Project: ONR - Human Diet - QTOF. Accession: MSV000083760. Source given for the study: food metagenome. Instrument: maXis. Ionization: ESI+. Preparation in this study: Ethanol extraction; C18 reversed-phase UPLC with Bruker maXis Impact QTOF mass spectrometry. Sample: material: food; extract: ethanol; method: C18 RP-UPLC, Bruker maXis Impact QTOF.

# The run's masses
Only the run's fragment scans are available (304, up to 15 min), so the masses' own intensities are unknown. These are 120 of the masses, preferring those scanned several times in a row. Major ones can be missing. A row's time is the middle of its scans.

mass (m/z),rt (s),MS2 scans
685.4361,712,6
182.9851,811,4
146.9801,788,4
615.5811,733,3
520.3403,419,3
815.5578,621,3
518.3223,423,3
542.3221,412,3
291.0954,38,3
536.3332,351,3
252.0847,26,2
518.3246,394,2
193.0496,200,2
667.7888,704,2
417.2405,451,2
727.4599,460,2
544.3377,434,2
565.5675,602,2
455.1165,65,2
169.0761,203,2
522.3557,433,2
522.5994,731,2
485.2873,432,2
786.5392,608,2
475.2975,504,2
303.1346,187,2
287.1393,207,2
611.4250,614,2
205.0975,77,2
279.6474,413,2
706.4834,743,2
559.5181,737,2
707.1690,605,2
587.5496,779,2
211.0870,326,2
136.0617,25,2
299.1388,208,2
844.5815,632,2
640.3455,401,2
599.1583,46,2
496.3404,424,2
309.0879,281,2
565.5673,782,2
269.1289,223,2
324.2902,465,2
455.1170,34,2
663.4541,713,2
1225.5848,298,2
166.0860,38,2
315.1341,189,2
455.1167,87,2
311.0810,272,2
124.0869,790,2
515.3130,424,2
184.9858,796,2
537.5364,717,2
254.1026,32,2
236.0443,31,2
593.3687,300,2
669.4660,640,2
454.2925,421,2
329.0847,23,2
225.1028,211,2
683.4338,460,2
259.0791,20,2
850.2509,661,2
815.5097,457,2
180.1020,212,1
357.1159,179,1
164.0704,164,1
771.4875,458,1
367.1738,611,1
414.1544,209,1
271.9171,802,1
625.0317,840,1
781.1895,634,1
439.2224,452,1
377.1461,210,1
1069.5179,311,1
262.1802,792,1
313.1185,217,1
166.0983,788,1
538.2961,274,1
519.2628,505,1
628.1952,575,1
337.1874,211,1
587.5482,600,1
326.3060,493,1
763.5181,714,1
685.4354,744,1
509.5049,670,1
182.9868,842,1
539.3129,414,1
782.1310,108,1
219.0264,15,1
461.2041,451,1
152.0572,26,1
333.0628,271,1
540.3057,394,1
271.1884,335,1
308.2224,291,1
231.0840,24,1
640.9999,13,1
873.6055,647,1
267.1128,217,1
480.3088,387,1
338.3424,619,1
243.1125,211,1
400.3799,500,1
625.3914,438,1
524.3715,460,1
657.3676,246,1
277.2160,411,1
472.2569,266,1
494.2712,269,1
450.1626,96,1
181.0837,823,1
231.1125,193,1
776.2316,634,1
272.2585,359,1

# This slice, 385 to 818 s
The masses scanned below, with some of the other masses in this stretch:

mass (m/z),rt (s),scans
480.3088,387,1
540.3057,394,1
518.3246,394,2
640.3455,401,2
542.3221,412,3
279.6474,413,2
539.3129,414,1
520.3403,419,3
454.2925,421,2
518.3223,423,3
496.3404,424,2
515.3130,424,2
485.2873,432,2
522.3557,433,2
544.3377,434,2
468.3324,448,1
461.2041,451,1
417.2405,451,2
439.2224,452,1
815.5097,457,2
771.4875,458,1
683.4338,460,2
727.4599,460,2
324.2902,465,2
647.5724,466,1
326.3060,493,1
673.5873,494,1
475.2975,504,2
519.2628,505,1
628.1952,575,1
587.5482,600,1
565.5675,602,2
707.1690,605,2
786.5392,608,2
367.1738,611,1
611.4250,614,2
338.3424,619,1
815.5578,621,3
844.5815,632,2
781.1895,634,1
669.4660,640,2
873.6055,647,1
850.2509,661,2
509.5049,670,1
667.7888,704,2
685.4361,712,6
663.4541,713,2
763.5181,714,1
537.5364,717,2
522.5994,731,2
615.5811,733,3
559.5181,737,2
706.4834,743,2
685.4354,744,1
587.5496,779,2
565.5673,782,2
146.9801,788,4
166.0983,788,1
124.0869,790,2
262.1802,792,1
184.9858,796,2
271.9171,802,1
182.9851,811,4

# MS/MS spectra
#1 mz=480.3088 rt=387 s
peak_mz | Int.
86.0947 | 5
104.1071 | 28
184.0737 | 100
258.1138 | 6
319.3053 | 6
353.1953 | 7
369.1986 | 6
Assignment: Level 3: LPC 15:1 | C23H46NO7P | [M+H]+.
Peak assignments: 104.1071 C5H14NO+; 184.0737 C5H15NO4P+

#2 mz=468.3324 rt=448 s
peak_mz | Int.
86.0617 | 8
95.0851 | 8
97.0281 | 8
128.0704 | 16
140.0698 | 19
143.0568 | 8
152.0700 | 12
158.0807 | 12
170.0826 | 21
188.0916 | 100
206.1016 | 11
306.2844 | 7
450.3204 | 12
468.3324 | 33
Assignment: C26H46NO6+ fits the precursor's mass; [M+H]+ of C26H45NO6. Structure not assigned.
Peak assignments: 95.0851 C7H11+; 97.0281 C5H5O2+; 128.0704 C6H10NO2+; 140.0698 C7H10NO2+; 152.0700 C8H10NO2+; 158.0807 C7H12NO3+; 188.0916 C8H14NO4+; 206.1016 C8H16NO5+; 450.3204 C26H44NO5+ loss of H2O; 468.3324 precursor

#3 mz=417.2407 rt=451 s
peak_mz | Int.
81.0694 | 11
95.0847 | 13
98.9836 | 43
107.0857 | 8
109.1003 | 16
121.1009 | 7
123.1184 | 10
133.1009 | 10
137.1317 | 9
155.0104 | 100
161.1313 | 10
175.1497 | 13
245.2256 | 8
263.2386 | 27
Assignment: Best ion formula, uncertain: C21H38O6P+.
Possible structures for C21H37O6P [M+H]+ (probability): 43% CPA(18:2(9Z,12Z)/0:0), CCCCCC=CCC=CCCCCCCCC(=O)OCC1COP(=O)(O)O1; 57% something else
Peak assignments: 81.0694 C6H9+; 95.0847 C7H11+; 98.9836 H4O4P+; 107.0857 C8H11+; 109.1003 C8H13+; 121.1009 C9H13+; 133.1009 C10H13+; 137.1317 C10H17+; 155.0104 C3H8O5P+; 245.2256 C18H29+ loss of C3H9O6P

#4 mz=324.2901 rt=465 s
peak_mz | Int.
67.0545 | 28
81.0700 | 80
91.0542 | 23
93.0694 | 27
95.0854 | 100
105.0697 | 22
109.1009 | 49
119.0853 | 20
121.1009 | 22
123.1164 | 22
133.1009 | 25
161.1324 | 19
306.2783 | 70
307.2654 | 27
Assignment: The ion is C20H38NO2+.
Peak assignments: 67.0545 C5H7+; 81.0700 C6H9+; 91.0542 C7H7+; 93.0694 C7H9+; 95.0854 C7H11+; 105.0697 C8H9+; 109.1009 C8H13+; 119.0853 C9H11+; 121.1009 C9H13+; 123.1164 C9H15+; 133.1009 C10H13+; 161.1324 C12H17+; 306.2783 C20H36NO+ loss of H2O

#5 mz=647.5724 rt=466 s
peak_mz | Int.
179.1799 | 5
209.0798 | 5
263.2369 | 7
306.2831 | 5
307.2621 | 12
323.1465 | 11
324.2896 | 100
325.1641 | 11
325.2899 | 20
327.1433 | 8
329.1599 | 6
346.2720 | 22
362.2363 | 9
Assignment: Best ion formula, uncertain: C40H75N2O4+.
Peak assignments: 179.1799 C13H23+; 209.0798 C11H13O4+; 263.2369 C18H31O+; 307.2621 C20H35O2+; 324.2896 C20H38NO2+; 325.2899 C24H37+; 346.2720 C22H36NO2+

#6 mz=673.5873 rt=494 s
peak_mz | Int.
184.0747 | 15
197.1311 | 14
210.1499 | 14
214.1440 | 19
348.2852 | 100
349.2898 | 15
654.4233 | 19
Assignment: The ion is C40H78N2NaO4+.
Peak assignments: 214.1440 C11H20NO3+; 348.2852 C20H39NNaO2+

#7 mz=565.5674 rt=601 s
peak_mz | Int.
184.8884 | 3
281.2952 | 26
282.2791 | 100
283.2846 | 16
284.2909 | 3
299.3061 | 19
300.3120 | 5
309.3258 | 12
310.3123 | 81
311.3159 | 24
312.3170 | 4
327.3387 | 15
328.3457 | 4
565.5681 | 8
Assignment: Best ion formula, uncertain: C36H73N2O2+. The call may need more than this one scan.
Possible structures for C36H72N2O2 [M+H]+ (probability): 11% N-[2-(hexadecanoylamino)ethyl]octadecanamide, CCCCCCCCCCCCCCCCCC(=O)NCCNC(=O)CCCCCCCCCCCCCCC; 5% CCCCCCCCCCCCCCCC(=O)NCCN(CC)C(=O)CCCCCCCCCCCCCCC (in silico); 84% something else
Peak assignments: 281.2952 C18H37N2+; 282.2791 C18H36NO+; 299.3061 C18H39N2O+; 309.3258 C20H41N2+; 565.5681 precursor

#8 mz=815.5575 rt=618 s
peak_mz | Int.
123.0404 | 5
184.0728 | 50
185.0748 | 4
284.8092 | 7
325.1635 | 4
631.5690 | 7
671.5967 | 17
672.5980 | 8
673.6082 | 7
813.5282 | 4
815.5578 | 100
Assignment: Best ion formula, uncertain: C43H80N2O10P+. This scan alone may not settle the call.
Possible structures for C43H79N2O10P [M+H]+ (probability): 8% SM(d18:2(4E,14Z)/TXB2), CCCC=CCCCCCCCCC=CC(O)C(COP(=O)([O-])OCC[N+](C)(C)C)NC(=O)CCCC=CCC1C(O)CC(O)OC1C=CC(O)CCCCC; 4% CCCC=CCCCCCCCCC=CC(O)C(COP(=O)([O-])OCC[N+](C)(C)C)NC(=O)CCCCC(=O)CC1C(O)CC(O)C1C=CC(O)CCCCC; 88% something else
Peak assignments: 123.0404 C2H7N2O4+; 184.0728 C5H15NO4P+; 325.1635 C17H25O6+; 815.5578 precursor

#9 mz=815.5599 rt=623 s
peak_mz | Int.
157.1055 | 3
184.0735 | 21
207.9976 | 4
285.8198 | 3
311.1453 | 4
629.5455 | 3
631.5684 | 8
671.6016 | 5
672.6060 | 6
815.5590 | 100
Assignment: Best ion formula, uncertain: C43H80N2O10P+. This scan alone may not settle the call.
Possible structures for C43H79N2O10P [M+H]+ (probability): 8% SM(d18:2(4E,14Z)/TXB2), CCCC=CCCCCCCCCC=CC(O)C(COP(=O)([O-])OCC[N+](C)(C)C)NC(=O)CCCC=CCC1C(O)CC(O)OC1C=CC(O)CCCCC; 4% CCCC=CCCCCCCCCC=CC(O)C(COP(=O)([O-])OCC[N+](C)(C)C)NC(=O)CCCCC(=O)CC1C(O)CC(O)C1C=CC(O)CCCCC; 88% something else
Peak assignments: 184.0735 C5H15NO4P+; 629.5455 C36H73N2O6+ loss of C7H7O4P; 815.5590 precursor

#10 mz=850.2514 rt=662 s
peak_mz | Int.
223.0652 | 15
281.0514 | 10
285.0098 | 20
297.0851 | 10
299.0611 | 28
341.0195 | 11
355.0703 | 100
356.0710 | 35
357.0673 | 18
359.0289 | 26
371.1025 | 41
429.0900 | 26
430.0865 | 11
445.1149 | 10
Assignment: Reads as siloxane background ion.

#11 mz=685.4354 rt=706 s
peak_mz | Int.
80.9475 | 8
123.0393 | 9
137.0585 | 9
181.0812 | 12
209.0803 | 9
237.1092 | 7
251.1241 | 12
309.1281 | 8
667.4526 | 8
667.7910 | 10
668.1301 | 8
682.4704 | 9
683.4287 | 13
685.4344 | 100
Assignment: Best ion formula, uncertain: C42H63NaO4P+. Another ion of the same compound would help confirm this.

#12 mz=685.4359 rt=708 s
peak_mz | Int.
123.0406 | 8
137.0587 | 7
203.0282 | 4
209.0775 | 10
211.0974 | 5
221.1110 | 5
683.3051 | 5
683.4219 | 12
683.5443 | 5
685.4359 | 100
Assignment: The ion is C42H63NaO4P+. Another ion of the same compound would help confirm this.

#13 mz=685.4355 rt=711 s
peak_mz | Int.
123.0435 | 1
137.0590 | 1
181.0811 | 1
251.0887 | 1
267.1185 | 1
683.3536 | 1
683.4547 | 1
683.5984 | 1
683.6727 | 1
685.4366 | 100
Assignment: Best ion formula, uncertain: C42H63NaO4P+. Another ion of the same compound would help confirm this.

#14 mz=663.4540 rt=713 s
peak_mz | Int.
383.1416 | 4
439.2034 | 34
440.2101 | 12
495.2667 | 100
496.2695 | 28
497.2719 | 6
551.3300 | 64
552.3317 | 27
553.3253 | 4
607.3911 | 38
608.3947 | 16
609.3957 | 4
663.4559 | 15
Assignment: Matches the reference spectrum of Tris(2,4-di-tert-butylphenyl)phosphate. Formula C42H63O4P, ion [M+H]+, structure CC(C)(C)c1ccc(OP(=O)(Oc2ccc(C(C)(C)C)cc2C(C)(C)C)Oc2ccc(C(C)(C)C)cc2C(C)(C)C)c(C(C)(C)C)c1. Belongs to Organic acids and derivatives > Organic phosphoric acids and derivatives.
Peak assignments: 383.1416 C22H24O4P+; 439.2034 C26H32O4P+; 440.2101 C26H33O4P+•; 495.2667 C30H40O4P+ loss of C12H24; 551.3300 C34H48O4P+ loss of C8H16; 607.3911 C38H56O4P+ loss of C4H8; 663.4559 precursor

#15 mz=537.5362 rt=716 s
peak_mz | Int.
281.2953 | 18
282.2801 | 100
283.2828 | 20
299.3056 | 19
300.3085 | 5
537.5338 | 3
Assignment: [M+H]+ of C34H68N2O2; a weak lead is N-[2-(hexadecanoylamino)ethyl]hexadecanamide, CCCCCCCCCCCCCCCC(=O)NCCNC(=O)CCCCCCCCCCCCCCC or something close to it.
Peak assignments: 281.2953 C18H37N2+; 282.2801 C18H36NO+; 299.3056 C18H39N2O+; 537.5338 precursor

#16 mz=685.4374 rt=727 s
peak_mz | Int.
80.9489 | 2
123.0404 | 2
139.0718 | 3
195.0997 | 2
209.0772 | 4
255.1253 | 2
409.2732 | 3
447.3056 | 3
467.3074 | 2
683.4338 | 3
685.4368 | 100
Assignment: This mass peaks at the same time as that of scan 14, and the two masses fit one molecule, C42H63O4P, as [M+H]+ there and [M+Na]+ here. The ion is then C42H63NaO4P+.

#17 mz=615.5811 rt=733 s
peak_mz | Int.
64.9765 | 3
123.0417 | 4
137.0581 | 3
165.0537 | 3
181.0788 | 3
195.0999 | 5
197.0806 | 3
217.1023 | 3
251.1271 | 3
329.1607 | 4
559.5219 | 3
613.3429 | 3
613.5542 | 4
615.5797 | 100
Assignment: The ion is C38H76N2NaO2+. Another ion of the same compound would help confirm this.

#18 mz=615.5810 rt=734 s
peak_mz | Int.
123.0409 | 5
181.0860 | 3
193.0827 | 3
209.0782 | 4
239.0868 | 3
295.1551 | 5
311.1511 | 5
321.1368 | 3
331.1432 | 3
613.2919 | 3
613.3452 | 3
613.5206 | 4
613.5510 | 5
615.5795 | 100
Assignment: The ion is C38H76N2NaO2+. Another ion of the same compound would help confirm this.

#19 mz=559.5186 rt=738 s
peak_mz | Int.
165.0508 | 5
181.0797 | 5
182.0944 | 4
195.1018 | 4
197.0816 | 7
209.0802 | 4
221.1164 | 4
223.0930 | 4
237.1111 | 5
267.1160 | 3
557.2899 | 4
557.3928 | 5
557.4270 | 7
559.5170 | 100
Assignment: Best ion formula, uncertain: C36H67N2O2+. This scan alone may not settle the call.

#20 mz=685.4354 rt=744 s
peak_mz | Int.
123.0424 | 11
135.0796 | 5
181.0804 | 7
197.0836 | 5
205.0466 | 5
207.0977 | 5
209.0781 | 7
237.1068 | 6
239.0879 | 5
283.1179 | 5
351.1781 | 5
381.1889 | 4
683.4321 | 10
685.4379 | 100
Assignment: Reads as siloxane background ion. This scan alone may not settle the call.

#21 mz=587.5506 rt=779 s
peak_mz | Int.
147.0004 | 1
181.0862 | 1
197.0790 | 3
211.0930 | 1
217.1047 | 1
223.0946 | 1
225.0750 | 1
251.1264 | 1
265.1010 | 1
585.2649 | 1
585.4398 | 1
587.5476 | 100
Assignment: The ion is C36H72N2NaO2+. Another ion of the same compound would help confirm this.

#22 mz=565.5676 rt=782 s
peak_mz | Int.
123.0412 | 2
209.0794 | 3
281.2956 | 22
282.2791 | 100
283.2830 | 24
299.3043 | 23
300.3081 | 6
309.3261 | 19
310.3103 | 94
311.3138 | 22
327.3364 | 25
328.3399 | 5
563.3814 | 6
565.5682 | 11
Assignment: [M+H]+ of C36H72N2O2; a weak lead is N-[2-(hexadecanoylamino)ethyl]octadecanamide, CCCCCCCCCCCCCCCCCC(=O)NCCNC(=O)CCCCCCCCCCCCCCC or something close to it.
Possible structures for C36H72N2O2 [M+H]+ (probability): 43% N-[2-(hexadecanoylamino)ethyl]octadecanamide, CCCCCCCCCCCCCCCCCC(=O)NCCNC(=O)CCCCCCCCCCCCCCC; 57% something else
Peak assignments: 281.2956 C18H37N2+; 282.2791 C18H36NO+; 299.3043 C18H39N2O+; 309.3261 C20H41N2+; 310.3103 C20H40NO+; 327.3364 C20H43N2O+; 565.5682 precursor

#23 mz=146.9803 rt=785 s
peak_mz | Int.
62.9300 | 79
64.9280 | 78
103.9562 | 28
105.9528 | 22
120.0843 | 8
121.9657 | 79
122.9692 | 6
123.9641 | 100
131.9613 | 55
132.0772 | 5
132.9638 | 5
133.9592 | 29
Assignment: Reads as inorganic or metal-containing ion.

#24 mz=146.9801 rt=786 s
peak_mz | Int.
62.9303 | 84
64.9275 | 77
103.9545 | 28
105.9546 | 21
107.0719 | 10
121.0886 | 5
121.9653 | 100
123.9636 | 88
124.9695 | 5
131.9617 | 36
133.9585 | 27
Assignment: Reads as inorganic or metal-containing ion.

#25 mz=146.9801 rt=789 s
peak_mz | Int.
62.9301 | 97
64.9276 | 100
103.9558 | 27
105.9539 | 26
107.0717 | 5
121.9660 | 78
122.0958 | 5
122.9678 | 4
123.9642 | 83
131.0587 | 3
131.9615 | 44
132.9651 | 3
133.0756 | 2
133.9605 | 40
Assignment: Reads as inorganic or metal-containing ion.

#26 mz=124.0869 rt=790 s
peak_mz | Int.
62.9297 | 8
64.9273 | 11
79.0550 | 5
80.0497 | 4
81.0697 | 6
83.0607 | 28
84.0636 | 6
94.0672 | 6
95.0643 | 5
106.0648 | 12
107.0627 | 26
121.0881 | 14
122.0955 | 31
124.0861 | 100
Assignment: The ion is C6H10N3+.

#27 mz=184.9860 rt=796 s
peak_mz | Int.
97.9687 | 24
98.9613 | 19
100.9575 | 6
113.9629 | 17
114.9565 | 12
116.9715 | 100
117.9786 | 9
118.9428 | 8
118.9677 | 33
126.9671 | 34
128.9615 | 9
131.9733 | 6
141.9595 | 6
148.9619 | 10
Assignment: Reads as inorganic or metal-containing ion.

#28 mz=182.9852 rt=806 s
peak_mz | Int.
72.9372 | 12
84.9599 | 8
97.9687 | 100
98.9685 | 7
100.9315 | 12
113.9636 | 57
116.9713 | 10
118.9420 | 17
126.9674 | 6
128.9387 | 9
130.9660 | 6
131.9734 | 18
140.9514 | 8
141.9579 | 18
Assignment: Reads as inorganic or metal-containing ion.

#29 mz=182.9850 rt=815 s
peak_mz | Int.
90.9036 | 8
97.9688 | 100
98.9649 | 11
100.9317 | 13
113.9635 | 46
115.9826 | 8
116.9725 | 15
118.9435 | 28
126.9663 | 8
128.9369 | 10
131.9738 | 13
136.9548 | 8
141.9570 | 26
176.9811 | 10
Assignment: Reads as inorganic or metal-containing ion.

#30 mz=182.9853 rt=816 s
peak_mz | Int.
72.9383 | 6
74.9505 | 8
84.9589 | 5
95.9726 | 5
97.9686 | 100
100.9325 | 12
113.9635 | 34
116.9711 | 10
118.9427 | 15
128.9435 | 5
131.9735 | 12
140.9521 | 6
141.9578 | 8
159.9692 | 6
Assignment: Reads as inorganic or metal-containing ion.

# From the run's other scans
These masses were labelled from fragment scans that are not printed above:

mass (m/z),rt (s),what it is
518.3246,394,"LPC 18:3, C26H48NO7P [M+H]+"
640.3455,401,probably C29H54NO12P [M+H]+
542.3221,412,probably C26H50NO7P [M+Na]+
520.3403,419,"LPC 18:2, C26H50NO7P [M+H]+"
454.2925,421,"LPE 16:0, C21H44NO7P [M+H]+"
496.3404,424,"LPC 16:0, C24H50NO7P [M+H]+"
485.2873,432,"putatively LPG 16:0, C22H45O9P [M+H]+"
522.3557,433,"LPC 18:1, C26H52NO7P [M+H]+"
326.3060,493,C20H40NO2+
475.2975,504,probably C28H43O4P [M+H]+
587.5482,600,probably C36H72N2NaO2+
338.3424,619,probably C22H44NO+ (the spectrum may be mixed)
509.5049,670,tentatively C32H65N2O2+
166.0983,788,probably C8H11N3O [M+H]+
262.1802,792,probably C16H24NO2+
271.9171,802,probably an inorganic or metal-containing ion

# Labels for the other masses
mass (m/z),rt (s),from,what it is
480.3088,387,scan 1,"LPC 15:1, C23H46NO7P [M+H]+"
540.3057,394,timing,probably [M+Na]+ of the molecule that gives 518.3246 (LPC 18:3)
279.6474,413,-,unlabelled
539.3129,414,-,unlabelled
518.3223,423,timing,probably [M+Na]+ of the molecule that gives 496.3404 (LPC 16:0)
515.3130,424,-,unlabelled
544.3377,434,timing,probably [M+Na]+ of the molecule that gives 522.3557 (LPC 18:1)
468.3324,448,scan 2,probably C26H45NO6 [M+H]+
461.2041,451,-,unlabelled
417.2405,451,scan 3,tentatively C21H38O6P+
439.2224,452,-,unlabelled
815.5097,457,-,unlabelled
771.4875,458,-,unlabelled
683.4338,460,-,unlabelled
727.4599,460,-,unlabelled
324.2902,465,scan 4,C20H38NO2+
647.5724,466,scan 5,tentatively C40H75N2O4+
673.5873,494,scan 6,C40H78N2NaO4+
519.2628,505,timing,probably [M+2Na-H]+ of the molecule that gives 475.2975 (C28H43O4P)
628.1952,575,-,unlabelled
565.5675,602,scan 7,tentatively C36H73N2O2+
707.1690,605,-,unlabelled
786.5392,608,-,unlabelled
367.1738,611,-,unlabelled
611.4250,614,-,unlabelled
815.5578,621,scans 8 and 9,tentatively C43H80N2O10P+
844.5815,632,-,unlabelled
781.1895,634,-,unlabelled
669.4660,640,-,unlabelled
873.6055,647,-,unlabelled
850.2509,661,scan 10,probably a siloxane background ion
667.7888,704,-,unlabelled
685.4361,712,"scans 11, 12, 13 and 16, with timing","probably [M+Na]+ of the molecule that gives 663.4541 (putatively Tris(2,4-di-tert-butylphenyl)phosphate), usually a lab contaminant"
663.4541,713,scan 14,"putatively Tris(2,4-di-tert-butylphenyl)phosphate, C42H63O4P [M+H]+, usually a lab contaminant"
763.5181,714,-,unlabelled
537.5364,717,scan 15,"tentatively N-[2-(hexadecanoylamino)ethyl]hexadecanamide or an isomer, C34H68N2O2 [M+H]+, usually a lab contaminant"
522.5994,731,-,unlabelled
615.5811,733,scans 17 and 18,probably C38H76N2NaO2+
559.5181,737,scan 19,tentatively C36H67N2O2+
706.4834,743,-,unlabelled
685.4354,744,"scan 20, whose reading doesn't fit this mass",unlabelled
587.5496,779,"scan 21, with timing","probably [M+Na]+ of the molecule that gives 565.5673 (tentatively N-[2-(hexadecanoylamino)ethyl]octadecanamide or an isomer), usually a lab contaminant"
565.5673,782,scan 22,"tentatively N-[2-(hexadecanoylamino)ethyl]octadecanamide or an isomer, C36H72N2O2 [M+H]+, usually a lab contaminant"
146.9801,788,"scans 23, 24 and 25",probably an inorganic or metal-containing ion
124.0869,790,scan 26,probably C6H10N3+
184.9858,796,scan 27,probably an inorganic or metal-containing ion
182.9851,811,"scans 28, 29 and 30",probably an inorganic or metal-containing ion

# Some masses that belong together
- At 394 s, 2 masses probably come from one molecule, LPC 18:3 (C26H48NO7P): 518.3246 [M+H]+ and 540.3057 [M+Na]+.
- At 424 s, 2 masses probably come from one molecule, LPC 16:0 (C24H50NO7P): 496.3404 [M+H]+ and 518.3223 [M+Na]+.
- At 433 s, 2 masses probably come from one molecule, LPC 18:1 (C26H52NO7P): 522.3557 [M+H]+ and 544.3377 [M+Na]+.
- At 504 s, 2 masses probably come from one molecule, C28H43O4P: 475.2975 [M+H]+ and 519.2628 [M+2Na-H]+.
- At 713 s, 2 masses probably come from one molecule, putatively Tris(2,4-di-tert-butylphenyl)phosphate (C42H63O4P), usually a lab contaminant: 663.4541 [M+H]+ and 685.4361 [M+Na]+.
- At 782 s, 2 masses probably come from one molecule, tentatively N-[2-(hexadecanoylamino)ethyl]octadecanamide or an isomer (C36H72N2O2), usually a lab contaminant: 565.5673 [M+H]+ and 587.5496 [M+Na]+.